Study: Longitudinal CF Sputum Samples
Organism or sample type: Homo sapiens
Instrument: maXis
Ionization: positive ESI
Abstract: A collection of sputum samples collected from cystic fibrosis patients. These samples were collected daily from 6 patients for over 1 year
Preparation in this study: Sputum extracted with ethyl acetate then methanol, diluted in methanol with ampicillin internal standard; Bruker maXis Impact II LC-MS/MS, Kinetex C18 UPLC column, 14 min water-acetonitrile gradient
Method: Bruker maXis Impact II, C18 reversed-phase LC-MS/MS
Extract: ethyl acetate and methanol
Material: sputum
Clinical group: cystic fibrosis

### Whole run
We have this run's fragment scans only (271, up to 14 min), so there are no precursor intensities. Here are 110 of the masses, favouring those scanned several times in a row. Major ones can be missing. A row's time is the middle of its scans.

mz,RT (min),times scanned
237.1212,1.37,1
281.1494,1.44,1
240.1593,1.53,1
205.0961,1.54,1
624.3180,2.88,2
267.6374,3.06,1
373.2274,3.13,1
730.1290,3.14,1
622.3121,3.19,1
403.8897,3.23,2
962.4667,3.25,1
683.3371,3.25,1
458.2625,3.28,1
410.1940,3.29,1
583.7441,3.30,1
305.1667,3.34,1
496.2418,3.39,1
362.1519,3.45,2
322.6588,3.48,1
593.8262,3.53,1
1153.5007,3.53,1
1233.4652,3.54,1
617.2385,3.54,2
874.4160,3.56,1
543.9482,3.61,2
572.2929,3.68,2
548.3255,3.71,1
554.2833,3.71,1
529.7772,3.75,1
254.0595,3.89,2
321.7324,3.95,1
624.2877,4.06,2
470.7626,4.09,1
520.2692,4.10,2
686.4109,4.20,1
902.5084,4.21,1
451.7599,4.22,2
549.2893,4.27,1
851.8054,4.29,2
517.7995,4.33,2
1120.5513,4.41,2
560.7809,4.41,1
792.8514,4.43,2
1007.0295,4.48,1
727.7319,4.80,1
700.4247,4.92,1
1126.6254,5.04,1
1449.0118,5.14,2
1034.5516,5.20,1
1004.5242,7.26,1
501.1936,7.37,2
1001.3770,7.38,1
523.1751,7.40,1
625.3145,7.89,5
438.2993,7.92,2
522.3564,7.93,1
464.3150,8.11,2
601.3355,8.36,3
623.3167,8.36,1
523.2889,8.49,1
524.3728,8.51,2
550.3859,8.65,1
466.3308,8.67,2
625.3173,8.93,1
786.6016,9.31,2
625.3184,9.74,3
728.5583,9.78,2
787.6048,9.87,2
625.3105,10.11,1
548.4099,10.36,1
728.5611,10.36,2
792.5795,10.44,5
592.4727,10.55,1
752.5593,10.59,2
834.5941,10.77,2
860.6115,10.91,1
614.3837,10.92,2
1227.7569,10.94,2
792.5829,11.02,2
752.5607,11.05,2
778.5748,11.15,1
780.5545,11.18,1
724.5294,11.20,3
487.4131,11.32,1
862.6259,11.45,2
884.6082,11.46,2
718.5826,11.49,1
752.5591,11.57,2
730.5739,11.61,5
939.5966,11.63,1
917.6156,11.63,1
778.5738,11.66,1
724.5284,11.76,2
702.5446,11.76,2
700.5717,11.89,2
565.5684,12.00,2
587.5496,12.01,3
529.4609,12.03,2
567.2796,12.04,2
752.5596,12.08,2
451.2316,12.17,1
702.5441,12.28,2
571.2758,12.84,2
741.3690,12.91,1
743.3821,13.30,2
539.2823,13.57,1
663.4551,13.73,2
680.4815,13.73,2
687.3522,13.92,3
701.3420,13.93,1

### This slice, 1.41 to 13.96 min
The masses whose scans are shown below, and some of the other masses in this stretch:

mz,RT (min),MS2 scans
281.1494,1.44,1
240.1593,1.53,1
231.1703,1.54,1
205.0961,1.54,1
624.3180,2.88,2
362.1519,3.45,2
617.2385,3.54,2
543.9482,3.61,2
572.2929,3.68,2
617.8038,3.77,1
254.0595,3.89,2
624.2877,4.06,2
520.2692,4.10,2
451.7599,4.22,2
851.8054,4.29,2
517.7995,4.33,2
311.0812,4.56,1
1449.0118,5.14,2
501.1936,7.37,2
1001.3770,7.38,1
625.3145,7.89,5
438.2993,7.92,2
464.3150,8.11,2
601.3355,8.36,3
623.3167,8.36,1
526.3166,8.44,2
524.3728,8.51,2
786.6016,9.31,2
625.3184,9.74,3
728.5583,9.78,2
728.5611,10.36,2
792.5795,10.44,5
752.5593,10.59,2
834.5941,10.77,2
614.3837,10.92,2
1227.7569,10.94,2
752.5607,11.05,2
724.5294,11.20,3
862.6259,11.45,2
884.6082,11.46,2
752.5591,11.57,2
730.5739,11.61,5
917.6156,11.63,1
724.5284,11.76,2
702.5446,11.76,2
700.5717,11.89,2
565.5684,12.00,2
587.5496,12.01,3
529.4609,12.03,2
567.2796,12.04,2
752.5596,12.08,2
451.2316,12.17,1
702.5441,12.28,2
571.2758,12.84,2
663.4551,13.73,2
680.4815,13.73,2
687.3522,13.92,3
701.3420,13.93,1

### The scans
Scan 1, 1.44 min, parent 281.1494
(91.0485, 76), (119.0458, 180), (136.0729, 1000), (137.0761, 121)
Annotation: Ion formula probably C14H21N2O4+. Confidence 0.80.

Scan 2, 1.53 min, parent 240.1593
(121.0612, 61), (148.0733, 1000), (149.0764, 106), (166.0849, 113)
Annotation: Ion formula probably C13H22NO3+. This ion alone may not settle the call. Some main peaks are unassigned, so the spectrum may be mixed.

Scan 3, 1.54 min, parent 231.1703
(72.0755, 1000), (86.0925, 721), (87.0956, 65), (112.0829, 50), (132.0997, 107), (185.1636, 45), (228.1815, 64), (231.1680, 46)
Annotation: C11H23N2O3+; most likely C11H22N2O3 as [M+H]+. No structure assigned. Some main peaks are unassigned, so the spectrum may be mixed.

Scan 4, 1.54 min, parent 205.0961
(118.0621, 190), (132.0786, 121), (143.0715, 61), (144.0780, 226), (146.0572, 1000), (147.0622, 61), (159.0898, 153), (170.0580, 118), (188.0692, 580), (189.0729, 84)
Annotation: Mass differences fit NH3 to 188.0692, H2O + NH3 to 170.0580, CH2O2 to 159.0898. No formula scored well. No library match.

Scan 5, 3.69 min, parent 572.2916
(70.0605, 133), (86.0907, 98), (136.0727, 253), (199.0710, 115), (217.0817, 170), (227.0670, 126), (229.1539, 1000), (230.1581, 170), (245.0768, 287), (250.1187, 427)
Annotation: C25H42N5O10+; most likely C25H41N5O10 as [M+H]+. No structure assigned. A better scan would help confirm this. Confidence 0.91.
Peak assignments: 250.1187: C12H16N3O3+; 245.0768: C9H13N2O6+; 229.1539: C11H21N2O3+; 217.0817: C8H13N2O5+; 199.0710: C8H11N2O4+

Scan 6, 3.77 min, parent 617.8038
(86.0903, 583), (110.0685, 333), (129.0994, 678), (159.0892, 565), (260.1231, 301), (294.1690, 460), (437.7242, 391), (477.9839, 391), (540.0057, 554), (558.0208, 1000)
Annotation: No formula scored well. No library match.

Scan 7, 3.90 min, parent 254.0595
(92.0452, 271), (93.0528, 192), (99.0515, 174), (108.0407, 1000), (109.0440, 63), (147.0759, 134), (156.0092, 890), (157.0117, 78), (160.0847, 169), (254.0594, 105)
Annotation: C10H12N3O3S+; most likely C10H11N3O3S as [M+H]+. No structure assigned. Confidence 0.91. Class: Benzene and substituted derivatives. A better scan would help confirm this.

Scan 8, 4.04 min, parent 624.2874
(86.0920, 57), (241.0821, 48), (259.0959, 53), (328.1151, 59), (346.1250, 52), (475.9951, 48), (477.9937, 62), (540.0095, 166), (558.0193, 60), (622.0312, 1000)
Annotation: Ion formula probably C28H42N5O11+. A better scan would help confirm this. Some main peaks are unassigned, so the spectrum may be mixed.

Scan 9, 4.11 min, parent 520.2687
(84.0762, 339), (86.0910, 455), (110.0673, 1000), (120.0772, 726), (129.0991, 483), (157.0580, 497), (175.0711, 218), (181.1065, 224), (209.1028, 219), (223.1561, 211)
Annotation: No formula scored well. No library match.

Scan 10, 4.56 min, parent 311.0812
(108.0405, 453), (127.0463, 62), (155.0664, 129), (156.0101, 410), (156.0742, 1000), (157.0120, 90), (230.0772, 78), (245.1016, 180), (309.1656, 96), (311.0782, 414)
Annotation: Ion formula probably C12H15N4O4S+. A better scan would help confirm this.

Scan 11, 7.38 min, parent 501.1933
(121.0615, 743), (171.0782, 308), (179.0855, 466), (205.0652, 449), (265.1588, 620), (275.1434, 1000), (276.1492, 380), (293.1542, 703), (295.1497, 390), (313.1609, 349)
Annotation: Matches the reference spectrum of Fluticasone propionate. Formula C25H31F3O5S, ion [M+H]+, structure CCC(=O)OC1(C(=O)SCF)C(C)CC2C3CC(F)C4=CC(=O)C=CC4(C)C3(F)C(O)CC21C.

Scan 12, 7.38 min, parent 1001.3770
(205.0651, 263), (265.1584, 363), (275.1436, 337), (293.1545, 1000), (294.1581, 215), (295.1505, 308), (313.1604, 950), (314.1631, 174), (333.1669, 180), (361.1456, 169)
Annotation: Comes out with scan 11, and together they fit one molecule, C25H31F3O5S, as [M+H]+ there and [2M+H]+ here. So this ion is probably C50H63F6O10S2+.

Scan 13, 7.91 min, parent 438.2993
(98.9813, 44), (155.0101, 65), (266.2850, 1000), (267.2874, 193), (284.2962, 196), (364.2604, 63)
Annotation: Tentatively the lipid LPE O-16:1 (C21H44NO6P, [M+H]+). This ion alone may not settle the call. Confidence 0.60.
Peak assignments: 364.2604: C18H39NO4P+ (loss of C3H6O2); 266.2850: C18H36N+; 155.0101: C3H8O5P+

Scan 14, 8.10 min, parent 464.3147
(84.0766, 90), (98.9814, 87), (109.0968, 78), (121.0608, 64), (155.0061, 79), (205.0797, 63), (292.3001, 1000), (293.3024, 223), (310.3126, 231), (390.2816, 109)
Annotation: Lipid LPE O-18:2 (C23H46NO6P, [M+H]+); chains and positions are not fixed. A better scan would help confirm this. Confidence 0.91.
Peak assignments: 292.3001: C20H38N+

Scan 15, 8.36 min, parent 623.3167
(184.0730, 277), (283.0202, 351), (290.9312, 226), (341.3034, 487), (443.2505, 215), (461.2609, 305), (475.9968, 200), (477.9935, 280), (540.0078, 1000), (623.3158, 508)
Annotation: Ion formula probably C27H53NaO12P+. A better scan would help confirm this.

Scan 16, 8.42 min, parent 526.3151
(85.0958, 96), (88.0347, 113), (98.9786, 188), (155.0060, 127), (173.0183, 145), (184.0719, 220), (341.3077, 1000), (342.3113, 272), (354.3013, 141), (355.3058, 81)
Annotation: Composition C24H49NO9P+; not identified further.

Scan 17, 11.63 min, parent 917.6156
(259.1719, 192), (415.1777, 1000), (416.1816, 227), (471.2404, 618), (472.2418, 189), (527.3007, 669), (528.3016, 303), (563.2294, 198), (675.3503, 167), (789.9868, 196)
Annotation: Ion formula probably C56H85O10+. A better scan would help confirm this.

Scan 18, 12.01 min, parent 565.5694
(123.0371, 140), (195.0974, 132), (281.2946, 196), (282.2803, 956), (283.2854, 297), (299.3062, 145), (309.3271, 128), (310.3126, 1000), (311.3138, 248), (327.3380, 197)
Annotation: Ion formula probably C36H73N2O2+.

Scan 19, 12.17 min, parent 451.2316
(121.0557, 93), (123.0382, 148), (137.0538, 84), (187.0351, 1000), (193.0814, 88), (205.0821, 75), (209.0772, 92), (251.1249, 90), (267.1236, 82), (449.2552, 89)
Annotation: Ion formula probably C22H36NaO8+. Confidence 0.52.
Peak assignments: 251.1249: C12H20NaO4+; 209.0772: C9H14NaO4+; 205.0821: C10H14NaO3+; 187.0351: C9H8NaO3+

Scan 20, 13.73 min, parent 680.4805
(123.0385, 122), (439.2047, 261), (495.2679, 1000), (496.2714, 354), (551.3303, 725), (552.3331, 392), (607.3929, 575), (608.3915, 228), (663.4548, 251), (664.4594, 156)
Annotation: Ion formula probably C42H67NO4P+. A better scan would help confirm this.

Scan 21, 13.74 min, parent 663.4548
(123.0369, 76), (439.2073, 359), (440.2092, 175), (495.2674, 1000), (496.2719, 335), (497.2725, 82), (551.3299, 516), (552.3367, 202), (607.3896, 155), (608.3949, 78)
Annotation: Tentatively Tris(2,4-di-tert-butylphenyl)phosphate, CC(C)(C)c1ccc(OP(=O)(Oc2ccc(C(C)(C)C)cc2C(C)(C)C)Oc2ccc(C(C)(C)C)cc2C(C)(C)C)c(C(C)(C)C)c1 (C42H63O4P, [M+H]+). Confidence 0.52. Class: Organic phosphoric acids and derivatives.
Peak assignments: 607.3896: C38H56O4P+ (loss of C4H8); 552.3367: C34H49O4P+•; 551.3299: C34H48O4P+; 495.2674: C30H40O4P+
Structure candidates for C42H63O4P [M+H]+, most likely first: 52% Tris(2,4-di-tert-butylphenyl)phosphate, CC(C)(C)c1ccc(OP(=O)(Oc2ccc(C(C)(C)C)cc2C(C)(C)C)Oc2ccc(C(C)(C)C)cc2C(C)(C)C)c(C(C)(C)C)c1; 48% none of these

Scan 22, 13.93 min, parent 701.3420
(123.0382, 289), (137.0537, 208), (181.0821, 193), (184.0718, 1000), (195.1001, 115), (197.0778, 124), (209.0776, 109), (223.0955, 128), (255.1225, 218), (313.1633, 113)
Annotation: Tentative formulas, best first: C42H48F3N2O2S+ 0.83. Top candidate: [M+H]+ of C42H47F3N2O2S. Under C42H48F3N2O2S+: peaks explained: 313.1633 C17H26FO2S+, 255.1225 C11H21F2O2S+, 195.1001 C9H17F2S+, 137.0537 C4H10FN2S+. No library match.

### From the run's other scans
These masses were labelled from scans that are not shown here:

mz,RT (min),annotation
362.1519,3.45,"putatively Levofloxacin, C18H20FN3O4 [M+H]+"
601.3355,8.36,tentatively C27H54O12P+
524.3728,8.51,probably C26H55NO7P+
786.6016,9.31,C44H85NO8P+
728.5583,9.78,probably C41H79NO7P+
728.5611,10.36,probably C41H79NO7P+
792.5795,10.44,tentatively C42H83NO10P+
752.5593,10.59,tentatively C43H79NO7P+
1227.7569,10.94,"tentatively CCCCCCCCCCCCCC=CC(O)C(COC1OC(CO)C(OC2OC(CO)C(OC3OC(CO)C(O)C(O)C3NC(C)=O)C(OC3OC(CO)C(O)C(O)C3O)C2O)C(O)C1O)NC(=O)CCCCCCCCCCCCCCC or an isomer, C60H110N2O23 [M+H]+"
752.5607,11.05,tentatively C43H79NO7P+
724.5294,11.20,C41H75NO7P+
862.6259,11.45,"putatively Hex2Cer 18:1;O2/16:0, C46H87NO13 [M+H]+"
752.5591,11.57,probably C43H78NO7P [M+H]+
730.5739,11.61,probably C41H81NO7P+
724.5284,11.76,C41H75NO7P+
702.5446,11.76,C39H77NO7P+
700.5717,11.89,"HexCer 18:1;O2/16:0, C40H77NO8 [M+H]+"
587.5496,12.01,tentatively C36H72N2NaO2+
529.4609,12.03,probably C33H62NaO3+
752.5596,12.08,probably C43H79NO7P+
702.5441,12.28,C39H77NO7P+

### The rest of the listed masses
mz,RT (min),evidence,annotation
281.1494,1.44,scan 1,tentatively C14H21N2O4+
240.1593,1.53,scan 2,tentatively C13H22NO3+ (the spectrum may be mixed)
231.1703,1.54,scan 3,probably C11H22N2O3 [M+H]+ (the spectrum may be mixed)
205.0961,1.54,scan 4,not assigned
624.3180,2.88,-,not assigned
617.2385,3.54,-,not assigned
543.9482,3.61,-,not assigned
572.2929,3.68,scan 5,probably C25H41N5O10 [M+H]+
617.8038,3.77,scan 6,not assigned
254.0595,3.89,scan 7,probably C10H11N3O3S [M+H]+
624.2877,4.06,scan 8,tentatively C28H42N5O11+ (the spectrum may be mixed)
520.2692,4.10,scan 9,not assigned
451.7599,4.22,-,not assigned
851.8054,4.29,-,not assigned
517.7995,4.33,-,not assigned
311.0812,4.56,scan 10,tentatively C12H15N4O4S+
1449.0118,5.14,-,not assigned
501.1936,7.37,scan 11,"putatively Fluticasone propionate, C25H31F3O5S [M+H]+"
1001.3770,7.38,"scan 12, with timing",probably [2M+H]+ of the molecule that gives 501.1936 (putatively Fluticasone propionate)
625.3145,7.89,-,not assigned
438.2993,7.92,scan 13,"tentatively LPE O-16:1, C21H44NO6P [M+H]+"
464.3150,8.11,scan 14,"likely LPE O-18:2, C23H46NO6P [M+H]+"
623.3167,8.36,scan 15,tentatively C27H53NaO12P+
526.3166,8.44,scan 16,probably C24H49NO9P+
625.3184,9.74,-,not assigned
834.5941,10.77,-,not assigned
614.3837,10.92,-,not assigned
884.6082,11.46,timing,probably [M+Na]+ of the molecule that gives 862.6259 (putatively Hex2Cer 18:1;O2/16:0)
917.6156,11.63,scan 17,tentatively C56H85O10+
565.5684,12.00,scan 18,tentatively C36H73N2O2+
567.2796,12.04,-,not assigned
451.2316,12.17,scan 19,tentatively C22H36NaO8+
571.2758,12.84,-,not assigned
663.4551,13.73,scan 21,"tentatively Tris(2,4-di-tert-butylphenyl)phosphate, C42H63O4P [M+H]+, usually a lab contaminant"
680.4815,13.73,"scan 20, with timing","probably [M+NH4]+ of the molecule that gives 663.4551 (tentatively Tris(2,4-di-tert-butylphenyl)phosphate), usually a lab contaminant"
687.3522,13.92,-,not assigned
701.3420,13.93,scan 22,not assigned

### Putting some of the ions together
- At 7.37 min, 2 masses probably come from one molecule, putatively Fluticasone propionate (C25H31F3O5S): 501.1936 [M+H]+ and 1001.3770 [2M+H]+.
- At 11.45 min, 2 masses probably come from one molecule, putatively Hex2Cer 18:1;O2/16:0 (C46H87NO13): 862.6259 [M+H]+ and 884.6082 [M+Na]+.
- At 13.73 min, 2 masses probably come from one molecule, tentatively Tris(2,4-di-tert-butylphenyl)phosphate (C42H63O4P), usually a lab contaminant: 663.4551 [M+H]+ and 680.4815 [M+NH4]+.